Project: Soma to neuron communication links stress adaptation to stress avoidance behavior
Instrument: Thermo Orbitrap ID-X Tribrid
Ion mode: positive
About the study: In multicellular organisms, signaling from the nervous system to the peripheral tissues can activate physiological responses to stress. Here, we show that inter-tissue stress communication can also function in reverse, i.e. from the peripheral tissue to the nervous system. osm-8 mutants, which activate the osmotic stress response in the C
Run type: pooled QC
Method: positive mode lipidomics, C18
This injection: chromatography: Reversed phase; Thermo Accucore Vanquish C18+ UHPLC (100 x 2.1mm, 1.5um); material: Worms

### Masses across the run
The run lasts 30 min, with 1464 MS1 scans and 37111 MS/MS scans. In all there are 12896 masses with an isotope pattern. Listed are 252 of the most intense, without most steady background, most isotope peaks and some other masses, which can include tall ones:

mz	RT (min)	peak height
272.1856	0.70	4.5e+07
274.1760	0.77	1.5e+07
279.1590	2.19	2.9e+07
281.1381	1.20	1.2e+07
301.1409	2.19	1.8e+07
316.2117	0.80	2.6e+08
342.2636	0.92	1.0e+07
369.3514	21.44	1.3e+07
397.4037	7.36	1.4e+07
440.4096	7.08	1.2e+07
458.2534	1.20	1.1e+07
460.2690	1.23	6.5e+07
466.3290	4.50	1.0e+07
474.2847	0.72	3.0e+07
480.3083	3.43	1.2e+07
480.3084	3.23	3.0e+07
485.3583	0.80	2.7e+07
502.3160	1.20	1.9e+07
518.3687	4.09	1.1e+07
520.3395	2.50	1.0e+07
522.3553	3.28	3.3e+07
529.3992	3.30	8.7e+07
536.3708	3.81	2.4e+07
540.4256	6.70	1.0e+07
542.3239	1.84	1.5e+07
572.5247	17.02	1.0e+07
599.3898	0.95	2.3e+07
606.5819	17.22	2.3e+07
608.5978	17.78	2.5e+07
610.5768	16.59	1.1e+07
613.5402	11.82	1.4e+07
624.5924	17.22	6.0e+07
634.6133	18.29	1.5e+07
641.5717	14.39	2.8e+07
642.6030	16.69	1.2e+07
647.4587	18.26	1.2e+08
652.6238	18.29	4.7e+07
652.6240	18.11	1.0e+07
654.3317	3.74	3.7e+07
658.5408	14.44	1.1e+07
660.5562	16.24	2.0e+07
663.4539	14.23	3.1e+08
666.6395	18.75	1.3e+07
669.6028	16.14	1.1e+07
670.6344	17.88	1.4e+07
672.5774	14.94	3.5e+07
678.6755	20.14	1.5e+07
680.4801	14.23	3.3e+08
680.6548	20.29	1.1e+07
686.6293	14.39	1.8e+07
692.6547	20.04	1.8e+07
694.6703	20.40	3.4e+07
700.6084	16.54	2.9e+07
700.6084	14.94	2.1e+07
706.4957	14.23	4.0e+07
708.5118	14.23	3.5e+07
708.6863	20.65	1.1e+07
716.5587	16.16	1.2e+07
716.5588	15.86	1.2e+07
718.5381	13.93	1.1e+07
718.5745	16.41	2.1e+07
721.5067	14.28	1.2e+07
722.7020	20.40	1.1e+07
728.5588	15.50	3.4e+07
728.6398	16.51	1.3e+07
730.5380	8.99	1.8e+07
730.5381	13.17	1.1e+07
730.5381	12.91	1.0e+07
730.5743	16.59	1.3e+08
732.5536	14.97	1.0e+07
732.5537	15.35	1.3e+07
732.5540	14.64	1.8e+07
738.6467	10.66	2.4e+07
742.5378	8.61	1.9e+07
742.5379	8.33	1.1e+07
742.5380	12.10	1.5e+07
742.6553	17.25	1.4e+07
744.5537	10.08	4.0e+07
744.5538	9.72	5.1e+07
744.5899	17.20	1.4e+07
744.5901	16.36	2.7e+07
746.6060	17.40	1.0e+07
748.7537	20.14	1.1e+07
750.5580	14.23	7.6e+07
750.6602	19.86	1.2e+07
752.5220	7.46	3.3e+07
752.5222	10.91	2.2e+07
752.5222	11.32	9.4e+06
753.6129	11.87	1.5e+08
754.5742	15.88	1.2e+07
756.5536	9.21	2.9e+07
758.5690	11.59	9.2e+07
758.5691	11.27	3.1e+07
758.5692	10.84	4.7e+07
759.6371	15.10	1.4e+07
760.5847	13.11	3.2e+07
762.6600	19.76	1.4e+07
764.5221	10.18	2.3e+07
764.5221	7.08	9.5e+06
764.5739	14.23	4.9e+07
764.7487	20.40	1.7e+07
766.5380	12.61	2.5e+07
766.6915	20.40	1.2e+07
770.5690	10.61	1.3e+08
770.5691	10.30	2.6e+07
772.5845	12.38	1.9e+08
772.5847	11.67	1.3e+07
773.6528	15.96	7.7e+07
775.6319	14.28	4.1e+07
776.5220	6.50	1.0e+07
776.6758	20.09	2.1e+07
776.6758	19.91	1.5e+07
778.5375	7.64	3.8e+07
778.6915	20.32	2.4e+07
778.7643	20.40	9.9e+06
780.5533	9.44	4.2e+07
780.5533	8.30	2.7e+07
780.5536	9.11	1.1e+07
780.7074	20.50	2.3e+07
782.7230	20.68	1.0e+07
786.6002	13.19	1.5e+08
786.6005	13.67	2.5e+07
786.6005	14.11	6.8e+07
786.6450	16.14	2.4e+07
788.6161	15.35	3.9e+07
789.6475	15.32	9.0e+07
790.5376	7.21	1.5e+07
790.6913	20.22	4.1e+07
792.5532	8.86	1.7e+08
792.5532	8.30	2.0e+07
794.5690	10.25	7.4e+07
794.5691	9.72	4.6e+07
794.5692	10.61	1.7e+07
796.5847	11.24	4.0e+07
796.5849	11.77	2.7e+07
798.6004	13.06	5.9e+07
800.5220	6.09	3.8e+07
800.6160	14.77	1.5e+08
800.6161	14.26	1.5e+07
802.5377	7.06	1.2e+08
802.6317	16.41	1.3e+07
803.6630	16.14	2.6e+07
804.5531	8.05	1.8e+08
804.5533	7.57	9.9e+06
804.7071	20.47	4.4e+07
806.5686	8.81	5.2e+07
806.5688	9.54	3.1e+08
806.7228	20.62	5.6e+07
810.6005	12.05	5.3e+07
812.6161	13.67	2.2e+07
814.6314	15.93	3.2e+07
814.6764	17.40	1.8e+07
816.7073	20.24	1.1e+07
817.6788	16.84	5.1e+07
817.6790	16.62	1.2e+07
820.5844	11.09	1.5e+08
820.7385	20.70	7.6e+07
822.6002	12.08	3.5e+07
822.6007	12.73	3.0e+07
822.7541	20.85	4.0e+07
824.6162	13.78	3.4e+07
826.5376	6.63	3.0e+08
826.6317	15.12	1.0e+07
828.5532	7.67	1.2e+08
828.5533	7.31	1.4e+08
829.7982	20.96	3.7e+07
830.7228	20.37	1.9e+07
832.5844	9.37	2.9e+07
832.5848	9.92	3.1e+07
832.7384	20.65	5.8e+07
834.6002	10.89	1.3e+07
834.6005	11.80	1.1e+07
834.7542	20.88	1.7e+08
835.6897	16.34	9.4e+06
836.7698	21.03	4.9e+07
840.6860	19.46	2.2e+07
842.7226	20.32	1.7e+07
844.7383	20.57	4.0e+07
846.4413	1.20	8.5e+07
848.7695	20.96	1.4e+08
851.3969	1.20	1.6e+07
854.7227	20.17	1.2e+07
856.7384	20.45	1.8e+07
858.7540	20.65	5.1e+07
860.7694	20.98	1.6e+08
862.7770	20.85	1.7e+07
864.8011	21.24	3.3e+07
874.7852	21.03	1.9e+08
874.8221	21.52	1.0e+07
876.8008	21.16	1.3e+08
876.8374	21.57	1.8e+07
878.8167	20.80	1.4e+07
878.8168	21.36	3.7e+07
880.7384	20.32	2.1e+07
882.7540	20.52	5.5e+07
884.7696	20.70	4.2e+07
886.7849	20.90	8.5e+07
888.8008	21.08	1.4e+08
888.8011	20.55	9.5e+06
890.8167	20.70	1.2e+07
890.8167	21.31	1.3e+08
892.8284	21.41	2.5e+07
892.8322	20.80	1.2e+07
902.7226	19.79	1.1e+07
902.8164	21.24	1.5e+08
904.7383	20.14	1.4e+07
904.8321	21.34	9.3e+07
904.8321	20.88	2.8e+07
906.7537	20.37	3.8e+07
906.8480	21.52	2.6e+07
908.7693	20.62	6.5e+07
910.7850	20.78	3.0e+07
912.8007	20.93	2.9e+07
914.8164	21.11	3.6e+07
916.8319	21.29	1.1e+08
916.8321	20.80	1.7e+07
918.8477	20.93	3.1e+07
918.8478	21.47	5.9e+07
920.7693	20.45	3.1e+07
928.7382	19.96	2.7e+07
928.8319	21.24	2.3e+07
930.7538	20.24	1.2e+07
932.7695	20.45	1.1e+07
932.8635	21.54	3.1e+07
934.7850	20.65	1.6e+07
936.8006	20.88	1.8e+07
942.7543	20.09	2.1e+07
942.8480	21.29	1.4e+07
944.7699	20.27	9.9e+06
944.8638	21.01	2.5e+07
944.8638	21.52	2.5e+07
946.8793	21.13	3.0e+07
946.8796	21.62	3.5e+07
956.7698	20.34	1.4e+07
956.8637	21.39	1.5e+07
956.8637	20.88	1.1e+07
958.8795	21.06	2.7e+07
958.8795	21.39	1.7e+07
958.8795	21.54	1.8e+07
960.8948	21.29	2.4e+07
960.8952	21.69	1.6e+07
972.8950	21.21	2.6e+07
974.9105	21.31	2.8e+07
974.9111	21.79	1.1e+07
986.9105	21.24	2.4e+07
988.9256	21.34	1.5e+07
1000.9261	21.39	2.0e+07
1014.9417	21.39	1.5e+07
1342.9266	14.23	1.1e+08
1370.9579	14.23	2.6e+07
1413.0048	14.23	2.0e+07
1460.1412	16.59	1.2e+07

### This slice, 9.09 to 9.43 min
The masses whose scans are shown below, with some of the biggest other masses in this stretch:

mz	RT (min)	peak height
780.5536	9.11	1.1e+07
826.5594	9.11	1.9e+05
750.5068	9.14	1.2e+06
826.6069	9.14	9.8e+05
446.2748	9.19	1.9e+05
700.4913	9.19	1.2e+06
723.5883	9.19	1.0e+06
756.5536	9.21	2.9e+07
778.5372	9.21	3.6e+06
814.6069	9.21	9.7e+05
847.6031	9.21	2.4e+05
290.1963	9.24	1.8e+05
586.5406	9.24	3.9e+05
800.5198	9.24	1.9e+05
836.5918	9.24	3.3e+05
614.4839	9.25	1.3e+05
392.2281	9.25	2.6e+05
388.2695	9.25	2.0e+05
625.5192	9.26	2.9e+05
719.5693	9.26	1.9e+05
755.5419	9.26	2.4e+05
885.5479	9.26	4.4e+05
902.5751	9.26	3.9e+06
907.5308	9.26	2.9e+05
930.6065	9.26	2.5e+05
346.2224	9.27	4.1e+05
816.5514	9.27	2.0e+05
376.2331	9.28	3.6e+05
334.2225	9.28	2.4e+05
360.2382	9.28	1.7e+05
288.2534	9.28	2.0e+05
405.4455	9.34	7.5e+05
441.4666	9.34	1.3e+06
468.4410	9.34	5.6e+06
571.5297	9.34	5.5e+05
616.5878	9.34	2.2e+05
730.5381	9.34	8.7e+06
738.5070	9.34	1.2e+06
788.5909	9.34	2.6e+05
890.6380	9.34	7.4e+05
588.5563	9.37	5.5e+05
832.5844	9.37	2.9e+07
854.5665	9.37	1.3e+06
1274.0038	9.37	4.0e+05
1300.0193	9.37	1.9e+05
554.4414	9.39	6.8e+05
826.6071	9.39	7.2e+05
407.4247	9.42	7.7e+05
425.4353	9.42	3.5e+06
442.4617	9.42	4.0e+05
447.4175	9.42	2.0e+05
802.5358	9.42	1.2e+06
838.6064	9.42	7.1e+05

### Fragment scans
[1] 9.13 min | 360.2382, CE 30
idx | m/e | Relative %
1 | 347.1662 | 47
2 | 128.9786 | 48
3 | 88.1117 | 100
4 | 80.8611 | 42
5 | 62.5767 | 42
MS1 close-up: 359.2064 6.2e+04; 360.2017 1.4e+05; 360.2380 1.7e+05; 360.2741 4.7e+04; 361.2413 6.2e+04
Ion formula probably C18H34NO6+. This scan alone may not settle the call. Some main peaks are unassigned, so the spectrum may be mixed. The spectrum may be mixed.

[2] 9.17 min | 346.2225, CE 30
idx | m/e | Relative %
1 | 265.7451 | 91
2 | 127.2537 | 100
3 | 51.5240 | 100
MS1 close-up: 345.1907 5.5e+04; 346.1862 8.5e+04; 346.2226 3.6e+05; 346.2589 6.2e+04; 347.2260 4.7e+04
Ion formula probably C17H32NO6+. This scan alone may not settle the call. Some main peaks are unassigned, so the spectrum may be mixed.

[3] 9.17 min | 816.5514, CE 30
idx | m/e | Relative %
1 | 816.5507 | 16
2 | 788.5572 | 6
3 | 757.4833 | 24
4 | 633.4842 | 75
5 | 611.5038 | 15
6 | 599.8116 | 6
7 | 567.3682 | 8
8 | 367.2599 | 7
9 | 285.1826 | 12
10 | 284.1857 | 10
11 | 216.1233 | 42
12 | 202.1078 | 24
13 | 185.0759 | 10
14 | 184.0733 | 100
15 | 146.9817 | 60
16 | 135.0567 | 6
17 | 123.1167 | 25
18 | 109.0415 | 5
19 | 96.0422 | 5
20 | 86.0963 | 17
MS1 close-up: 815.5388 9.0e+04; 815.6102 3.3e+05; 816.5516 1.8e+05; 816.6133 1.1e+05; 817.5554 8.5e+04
Ion formula probably C45H80NNaO8P+. Confidence 0.84. Likely class: Glycerophospholipids. The spectrum may be mixed.
Annotated peaks: 86.0963 C5H12N+ | 96.0422 C3H7NNaO+ | 123.1167 C9H15+ | 146.9817 C2H5NaO4P+ | 202.1078 C9H16NO4+ | 216.1233 C10H18NO4+ | 284.1857 C15H26NO4+ | 611.5038 C40H67O4+ | 788.5572 C44H80NNaO7P+ loss of CO | 816.5507 C45H80NNaO8P+ precursor

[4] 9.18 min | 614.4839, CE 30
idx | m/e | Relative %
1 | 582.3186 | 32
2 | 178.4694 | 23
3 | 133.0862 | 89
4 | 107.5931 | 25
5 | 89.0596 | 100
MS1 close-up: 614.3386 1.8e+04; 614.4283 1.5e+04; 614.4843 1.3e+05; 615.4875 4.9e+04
C31H68NO10+; most likely C31H64O10 as [M+NH4]+. No structure assigned. Confidence 0.72.
Annotated peaks: 89.0596 C4H9O2+ | 133.0862 C6H13O3+
Possible structures for C31H64O10 [M+NH4]+ (probability): CCCCCCCCCCCCCOCCOCCOCCOCCOCCOCCOCCOCCOCCO 26% | not listed 74%

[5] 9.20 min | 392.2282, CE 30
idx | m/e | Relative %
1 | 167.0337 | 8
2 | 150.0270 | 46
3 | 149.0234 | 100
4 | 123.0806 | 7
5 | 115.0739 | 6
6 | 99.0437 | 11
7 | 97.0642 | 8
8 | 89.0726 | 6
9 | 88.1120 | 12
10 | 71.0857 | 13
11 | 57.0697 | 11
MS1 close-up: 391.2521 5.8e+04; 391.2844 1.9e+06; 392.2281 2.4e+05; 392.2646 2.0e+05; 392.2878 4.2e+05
Ion formula probably C18H34NO8+. This spectrum alone may not be enough to confirm it. Confidence 0.70. The spectrum may be mixed.
Annotated peaks: 57.0697 C4H9+ | 71.0857 C5H11+ | 97.0642 C6H9O+ | 99.0437 C5H7O2+ | 123.0806 C8H11O+ | 149.0234 C8H5O3+ | 167.0337 C8H7O4+

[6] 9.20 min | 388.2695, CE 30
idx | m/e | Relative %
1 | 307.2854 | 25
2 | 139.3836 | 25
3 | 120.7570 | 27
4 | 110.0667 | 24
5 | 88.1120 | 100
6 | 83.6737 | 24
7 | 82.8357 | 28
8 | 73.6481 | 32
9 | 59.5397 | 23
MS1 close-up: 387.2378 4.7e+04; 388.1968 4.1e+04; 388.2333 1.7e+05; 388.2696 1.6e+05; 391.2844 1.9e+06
Ion formula probably C20H38NO6+. Another ion of the same compound would help confirm this. Some main peaks are unassigned, so the spectrum may be mixed. The spectrum may be mixed.

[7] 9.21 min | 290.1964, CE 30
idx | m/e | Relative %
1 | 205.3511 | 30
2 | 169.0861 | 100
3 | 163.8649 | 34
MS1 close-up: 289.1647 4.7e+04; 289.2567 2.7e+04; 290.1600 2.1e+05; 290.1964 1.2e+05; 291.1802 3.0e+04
Ion formula probably C14H28NO5+. This scan alone may not settle the call. Some main peaks are unassigned, so the spectrum may be mixed. The spectrum may be mixed.

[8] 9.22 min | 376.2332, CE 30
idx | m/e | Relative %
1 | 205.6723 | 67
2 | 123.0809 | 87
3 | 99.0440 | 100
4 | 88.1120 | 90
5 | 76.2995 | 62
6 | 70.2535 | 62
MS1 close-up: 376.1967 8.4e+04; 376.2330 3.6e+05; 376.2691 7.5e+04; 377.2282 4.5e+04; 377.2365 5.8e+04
Ion formula probably C18H34NO7+. This scan alone may not settle the call. Confidence 0.88.
Annotated peaks: 88.1120 C5H14N+ | 99.0440 C5H7O2+ | 123.0809 C8H11O+

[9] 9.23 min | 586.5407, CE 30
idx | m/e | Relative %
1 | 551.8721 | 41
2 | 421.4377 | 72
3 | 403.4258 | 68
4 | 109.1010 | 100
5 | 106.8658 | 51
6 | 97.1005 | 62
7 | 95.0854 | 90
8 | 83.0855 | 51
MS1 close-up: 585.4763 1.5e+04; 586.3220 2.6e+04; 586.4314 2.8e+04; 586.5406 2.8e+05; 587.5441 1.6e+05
C35H72NO5+; most likely C35H68O5 as [M+NH4]+. No structure assigned. Confidence 0.90.
Annotated peaks: 83.0855 C6H11+ | 95.0854 C7H11+ | 97.1005 C7H13+ | 109.1010 C8H13+

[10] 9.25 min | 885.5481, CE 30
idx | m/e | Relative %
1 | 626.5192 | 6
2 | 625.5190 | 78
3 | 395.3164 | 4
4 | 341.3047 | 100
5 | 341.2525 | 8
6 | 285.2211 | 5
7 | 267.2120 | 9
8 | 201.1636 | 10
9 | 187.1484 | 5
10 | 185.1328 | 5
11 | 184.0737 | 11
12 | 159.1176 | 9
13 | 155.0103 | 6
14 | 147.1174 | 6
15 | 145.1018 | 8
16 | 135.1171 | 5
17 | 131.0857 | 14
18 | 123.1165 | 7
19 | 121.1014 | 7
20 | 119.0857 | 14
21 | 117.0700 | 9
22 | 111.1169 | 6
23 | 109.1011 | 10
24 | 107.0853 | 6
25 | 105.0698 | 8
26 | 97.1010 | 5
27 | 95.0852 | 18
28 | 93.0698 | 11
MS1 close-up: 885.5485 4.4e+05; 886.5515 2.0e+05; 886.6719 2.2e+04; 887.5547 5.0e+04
C47H82O13P+; most likely C47H81O13P as [M+H]+. No structure assigned. Confidence 0.96. Likely class: Glycerophospholipids.
Annotated peaks: 93.0698 C7H9+ | 95.0852 C7H11+ | 97.1010 C7H13+ | 105.0698 C8H9+ | 107.0853 C8H11+ | 109.1011 C8H13+ | 111.1169 C8H15+ | 117.0700 C9H9+ | 119.0857 C9H11+ | 121.1014 C9H13+ | 123.1165 C9H15+ | 131.0857 C10H11+ | 135.1171 C10H15+ | 145.1018 C11H13+ | 147.1174 C11H15+ | 155.0103 C3H8O5P+ | 185.1328 C14H17+ | 187.1484 C14H19+ | 201.1636 C15H21+ | 285.2211 C20H29O+ | 341.3047 C21H41O3+ | 625.5190 C41H69O4+

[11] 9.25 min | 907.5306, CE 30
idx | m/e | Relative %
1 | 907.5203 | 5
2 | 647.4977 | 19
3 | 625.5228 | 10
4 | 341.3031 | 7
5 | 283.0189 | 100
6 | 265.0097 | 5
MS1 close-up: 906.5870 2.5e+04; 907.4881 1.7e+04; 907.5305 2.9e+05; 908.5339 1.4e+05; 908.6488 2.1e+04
Elutes with scan 10, and together they fit one molecule, C47H81O13P, as [M+H]+ there and [M+Na]+ here. The ion is then C47H81NaO13P+.
Annotated peaks: 283.0189 C6H13NaO9P+ | 647.4977 C34H73NaO7P+ | 907.5203 C47H81NaO13P+ precursor

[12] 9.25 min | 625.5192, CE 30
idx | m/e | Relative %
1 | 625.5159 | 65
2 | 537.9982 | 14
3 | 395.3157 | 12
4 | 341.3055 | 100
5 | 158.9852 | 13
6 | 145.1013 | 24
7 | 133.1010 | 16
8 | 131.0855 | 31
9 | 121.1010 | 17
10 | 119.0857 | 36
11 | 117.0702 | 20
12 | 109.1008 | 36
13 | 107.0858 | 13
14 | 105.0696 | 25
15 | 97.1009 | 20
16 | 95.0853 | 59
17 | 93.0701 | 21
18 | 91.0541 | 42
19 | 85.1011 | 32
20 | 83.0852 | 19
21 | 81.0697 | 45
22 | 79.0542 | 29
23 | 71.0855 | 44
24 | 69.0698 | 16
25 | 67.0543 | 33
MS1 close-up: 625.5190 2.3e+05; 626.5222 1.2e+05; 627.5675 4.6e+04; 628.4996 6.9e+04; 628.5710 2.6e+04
Appears at about the same time as scan 10, whose fragments include this mass, so it may be a piece broken off in the ion source. From this scan alone: Ion formula probably C41H69O4+. Confidence 0.75.
Annotated peaks: 67.0543 C5H7+ | 69.0698 C5H9+ | 71.0855 C5H11+ | 79.0542 C6H7+ | 81.0697 C6H9+ | 83.0852 C6H11+ | 85.1011 C6H13+ | 91.0541 C7H7+ | 93.0701 C7H9+ | 95.0853 C7H11+ | 97.1009 C7H13+ | 105.0696 C8H9+ | 107.0858 C8H11+ | 109.1008 C8H13+ | 117.0702 C9H9+ | 119.0857 C9H11+ | 121.1010 C9H13+ | 131.0855 C10H11+ | 133.1010 C10H13+ | 145.1013 C11H13+ | 341.3055 C21H41O3+ | 395.3157 C24H43O4+ | 625.5159 C41H69O4+ precursor

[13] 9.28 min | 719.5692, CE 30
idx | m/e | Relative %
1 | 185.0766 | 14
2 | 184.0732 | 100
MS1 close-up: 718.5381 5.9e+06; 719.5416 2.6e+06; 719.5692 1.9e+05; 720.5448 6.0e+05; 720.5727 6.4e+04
C39H80N2O7P+; most likely C39H79N2O7P as [M+H]+. No structure assigned. Confidence 0.91.
Annotated peaks: 184.0732 C5H15NO4P+

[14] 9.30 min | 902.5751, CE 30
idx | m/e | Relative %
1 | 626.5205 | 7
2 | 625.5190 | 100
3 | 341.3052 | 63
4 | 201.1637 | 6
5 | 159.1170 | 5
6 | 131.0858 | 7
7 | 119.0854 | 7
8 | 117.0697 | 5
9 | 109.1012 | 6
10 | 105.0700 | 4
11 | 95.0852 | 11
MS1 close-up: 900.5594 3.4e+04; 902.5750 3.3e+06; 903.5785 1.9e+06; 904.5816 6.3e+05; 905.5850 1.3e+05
Appears at about the same time as scan 10, and together they fit one molecule, C47H81O13P, as [M+H]+ there and [M+NH4]+ here. [M+NH4]+ of PI 38:5, C47H81O13P (rule-based lipid annotation). Only the total of carbons and double bonds is known.
Annotated peaks: 95.0852 C7H11+ | 105.0700 C8H9+ | 109.1012 C8H13+ | 117.0697 C9H9+ | 119.0854 C9H11+ | 131.0858 C10H11+ | 159.1170 C12H15+ | 201.1637 C15H21+ | 341.3052 C21H41O3+ | 625.5190 C41H69O4+

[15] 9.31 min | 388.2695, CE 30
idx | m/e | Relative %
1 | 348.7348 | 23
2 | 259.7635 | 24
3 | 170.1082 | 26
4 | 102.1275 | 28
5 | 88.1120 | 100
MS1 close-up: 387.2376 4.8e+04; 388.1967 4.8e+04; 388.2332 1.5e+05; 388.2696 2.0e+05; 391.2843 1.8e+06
Composition C20H38NO6+; not identified further. Another ion of the same compound would help confirm this. Confidence 0.95.
Annotated peaks: 88.1120 C5H14N+ | 102.1275 C6H16N+ | 170.1082 C13H14+•

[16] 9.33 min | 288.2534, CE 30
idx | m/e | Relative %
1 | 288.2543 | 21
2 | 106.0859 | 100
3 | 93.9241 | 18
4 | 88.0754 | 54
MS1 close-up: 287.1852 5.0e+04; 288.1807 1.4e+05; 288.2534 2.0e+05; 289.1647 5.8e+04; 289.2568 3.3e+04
Composition C16H34NO3+; not identified further. Confidence 1.00.
Annotated peaks: 88.0754 C4H10NO+ | 106.0859 C4H12NO2+ | 288.2543 C16H34NO3+ precursor
Possible structures for C16H33NO3 [M+H]+ (probability): Lauryl diethanolamide, CCCCCCCCCCCC(=O)N(CCO)CCO 32% | not listed 68%

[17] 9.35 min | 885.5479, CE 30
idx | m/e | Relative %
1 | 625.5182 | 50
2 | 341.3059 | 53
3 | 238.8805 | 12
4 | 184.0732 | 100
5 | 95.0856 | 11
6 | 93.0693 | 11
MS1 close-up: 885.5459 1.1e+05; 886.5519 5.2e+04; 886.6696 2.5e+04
Comes out with scan 14, and the two masses fit one molecule, C47H81O13P, as [M+NH4]+ there and [M+H]+ here. Without that clue: Small ions: 95.0856 C7H11+, 93.0693 C7H9+.

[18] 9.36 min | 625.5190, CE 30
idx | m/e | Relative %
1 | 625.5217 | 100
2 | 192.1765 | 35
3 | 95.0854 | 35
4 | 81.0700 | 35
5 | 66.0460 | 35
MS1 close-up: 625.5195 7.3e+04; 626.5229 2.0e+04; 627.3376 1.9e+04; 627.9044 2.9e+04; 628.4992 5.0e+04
Comes out with scan 14, whose fragments include this mass, so it may be a piece formed before the scan. Without that clue: Ion formula probably C41H69O4+. This scan alone may not settle the call. Confidence 0.73.
Annotated peaks: 81.0700 C6H9+ | 95.0854 C7H11+ | 625.5217 C41H69O4+ precursor

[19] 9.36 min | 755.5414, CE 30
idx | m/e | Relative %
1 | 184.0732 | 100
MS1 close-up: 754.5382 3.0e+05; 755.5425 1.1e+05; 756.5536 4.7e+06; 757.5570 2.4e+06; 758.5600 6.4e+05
Tentatively CCCCCC=CCC=CCC=CCC=CCCCC(=O)OCC(COP(=O)(O)OCCN(C)C)OC(=O)CCCCCCCCCCCCCC or a related isomer (C42H76NO8P, [M+H]+). Confidence 0.52. Likely class: Glycerophospholipids. The selected precursor is its M+1 isotope peak.

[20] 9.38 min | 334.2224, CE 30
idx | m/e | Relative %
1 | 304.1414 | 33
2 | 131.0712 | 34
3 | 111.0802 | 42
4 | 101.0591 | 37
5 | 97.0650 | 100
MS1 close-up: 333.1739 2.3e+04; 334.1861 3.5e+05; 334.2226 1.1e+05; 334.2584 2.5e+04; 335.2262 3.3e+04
Ion formula probably C16H32NO6+. Confidence 0.71. The spectrum may be mixed.
Annotated peaks: 97.0650 C6H9O+ | 101.0591 C5H9O2+ | 111.0802 C7H11O+

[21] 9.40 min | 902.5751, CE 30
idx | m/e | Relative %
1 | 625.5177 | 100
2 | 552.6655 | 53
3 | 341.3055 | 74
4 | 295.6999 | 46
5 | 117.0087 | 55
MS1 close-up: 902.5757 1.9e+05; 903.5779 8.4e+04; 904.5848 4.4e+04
Appears at about the same time as scan 10, and the two masses fit one molecule, C47H81O13P, as [M+H]+ there and [M+NH4]+ here. Fragments are those of a phosphatidylinositol. Mass fits PI 38:5, C47H81O13P, as [M+NH4]+.
Annotated peaks: 625.5177 C41H69O4+

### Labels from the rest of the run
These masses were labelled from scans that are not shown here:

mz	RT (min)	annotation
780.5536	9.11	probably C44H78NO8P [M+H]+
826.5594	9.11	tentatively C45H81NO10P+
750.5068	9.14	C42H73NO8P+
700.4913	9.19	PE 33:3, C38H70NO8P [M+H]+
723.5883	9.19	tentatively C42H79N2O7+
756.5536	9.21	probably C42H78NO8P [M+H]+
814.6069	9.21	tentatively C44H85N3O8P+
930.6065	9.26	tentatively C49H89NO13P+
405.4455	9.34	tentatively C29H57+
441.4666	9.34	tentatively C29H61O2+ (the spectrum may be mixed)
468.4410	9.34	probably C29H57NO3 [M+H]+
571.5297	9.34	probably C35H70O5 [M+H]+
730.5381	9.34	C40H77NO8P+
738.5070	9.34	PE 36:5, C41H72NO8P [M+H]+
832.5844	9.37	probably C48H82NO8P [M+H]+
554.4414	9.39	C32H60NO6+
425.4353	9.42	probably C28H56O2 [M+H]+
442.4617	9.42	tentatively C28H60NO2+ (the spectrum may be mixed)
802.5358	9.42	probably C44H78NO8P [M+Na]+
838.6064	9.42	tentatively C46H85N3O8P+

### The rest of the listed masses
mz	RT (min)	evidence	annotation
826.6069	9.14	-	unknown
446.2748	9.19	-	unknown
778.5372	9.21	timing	probably [M+Na]+ of the molecule that gives 756.5536 (C42H78NO8P)
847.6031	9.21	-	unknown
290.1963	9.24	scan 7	tentatively C14H28NO5+ (the spectrum may be mixed)
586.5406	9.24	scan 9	probably C35H68O5 [M+NH4]+
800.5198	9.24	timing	probably [M+2Na-H]+ of the molecule that gives 756.5536 (C42H78NO8P)
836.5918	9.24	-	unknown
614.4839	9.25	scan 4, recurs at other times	probably C31H64O10 [M+NH4]+ (perhaps background, or a peak's tail)
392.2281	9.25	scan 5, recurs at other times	tentatively C18H34NO8+ (the spectrum may be mixed) (perhaps background, or a peak's tail)
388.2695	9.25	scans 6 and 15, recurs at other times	tentatively C20H38NO6+ (the spectrum may be mixed) (perhaps background, or a peak's tail)
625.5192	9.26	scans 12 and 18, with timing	C41H69O4+, probably an in-source fragment of the molecule that gives 902.5751 (PI 38:5)
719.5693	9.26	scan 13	probably C39H79N2O7P [M+H]+
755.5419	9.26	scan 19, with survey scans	probably an isotope peak of 754.5383
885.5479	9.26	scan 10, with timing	probably [M+H]+ of the molecule that gives 902.5751 (PI 38:5)
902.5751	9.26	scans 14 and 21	PI 38:5, C47H81O13P [M+NH4]+
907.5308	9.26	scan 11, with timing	probably [M+Na]+ of the molecule that gives 902.5751 (PI 38:5)
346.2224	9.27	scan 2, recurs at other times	tentatively C17H32NO6+ (the spectrum may be mixed) (perhaps background, or a peak's tail)
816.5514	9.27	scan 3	tentatively C45H80NNaO8P+ (the spectrum may be mixed)
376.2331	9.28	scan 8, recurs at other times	tentatively C18H34NO7+ (perhaps background, or a peak's tail)
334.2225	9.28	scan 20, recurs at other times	tentatively C16H32NO6+ (the spectrum may be mixed) (perhaps background, or a peak's tail)
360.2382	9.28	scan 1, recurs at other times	tentatively C18H34NO6+ (the spectrum may be mixed) (perhaps background, or a peak's tail)
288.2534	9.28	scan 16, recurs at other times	C16H34NO3+ (perhaps background, or a peak's tail)
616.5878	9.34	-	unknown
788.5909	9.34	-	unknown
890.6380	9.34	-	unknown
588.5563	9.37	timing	probably [M+NH4]+ of the molecule that gives 571.5297 (C35H70O5)
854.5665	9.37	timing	probably [M+Na]+ of the molecule that gives 832.5844 (C48H82NO8P)
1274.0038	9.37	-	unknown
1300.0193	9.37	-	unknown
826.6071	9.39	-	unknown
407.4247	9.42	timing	probably [M+H-H2O]+ of the molecule that gives 425.4353 (C28H56O2)
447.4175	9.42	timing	probably [M+Na]+ of the molecule that gives 425.4353 (C28H56O2)

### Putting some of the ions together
- At 9.21 min, 3 masses probably come from one molecule, C42H78NO8P: 756.5536 [M+H]+, 778.5372 [M+Na]+ and 800.5198 [M+2Na-H]+.
- At 9.26 min, 4 masses probably come from one molecule, PI 38:5 (C47H81O13P): 902.5751 [M+NH4]+, 885.5479 [M+H]+, 907.5308 [M+Na]+ and 625.5192 fragment.
- At 9.34 min, 2 masses probably come from one molecule, C35H70O5: 571.5297 [M+H]+ and 588.5563 [M+NH4]+.
- At 9.37 min, 2 masses probably come from one molecule, C48H82NO8P: 832.5844 [M+H]+ and 854.5665 [M+Na]+.
- At 9.42 min, 3 masses probably come from one molecule, C28H56O2: 425.4353 [M+H]+, 447.4175 [M+Na]+ and 407.4247 [M+H-H2O]+.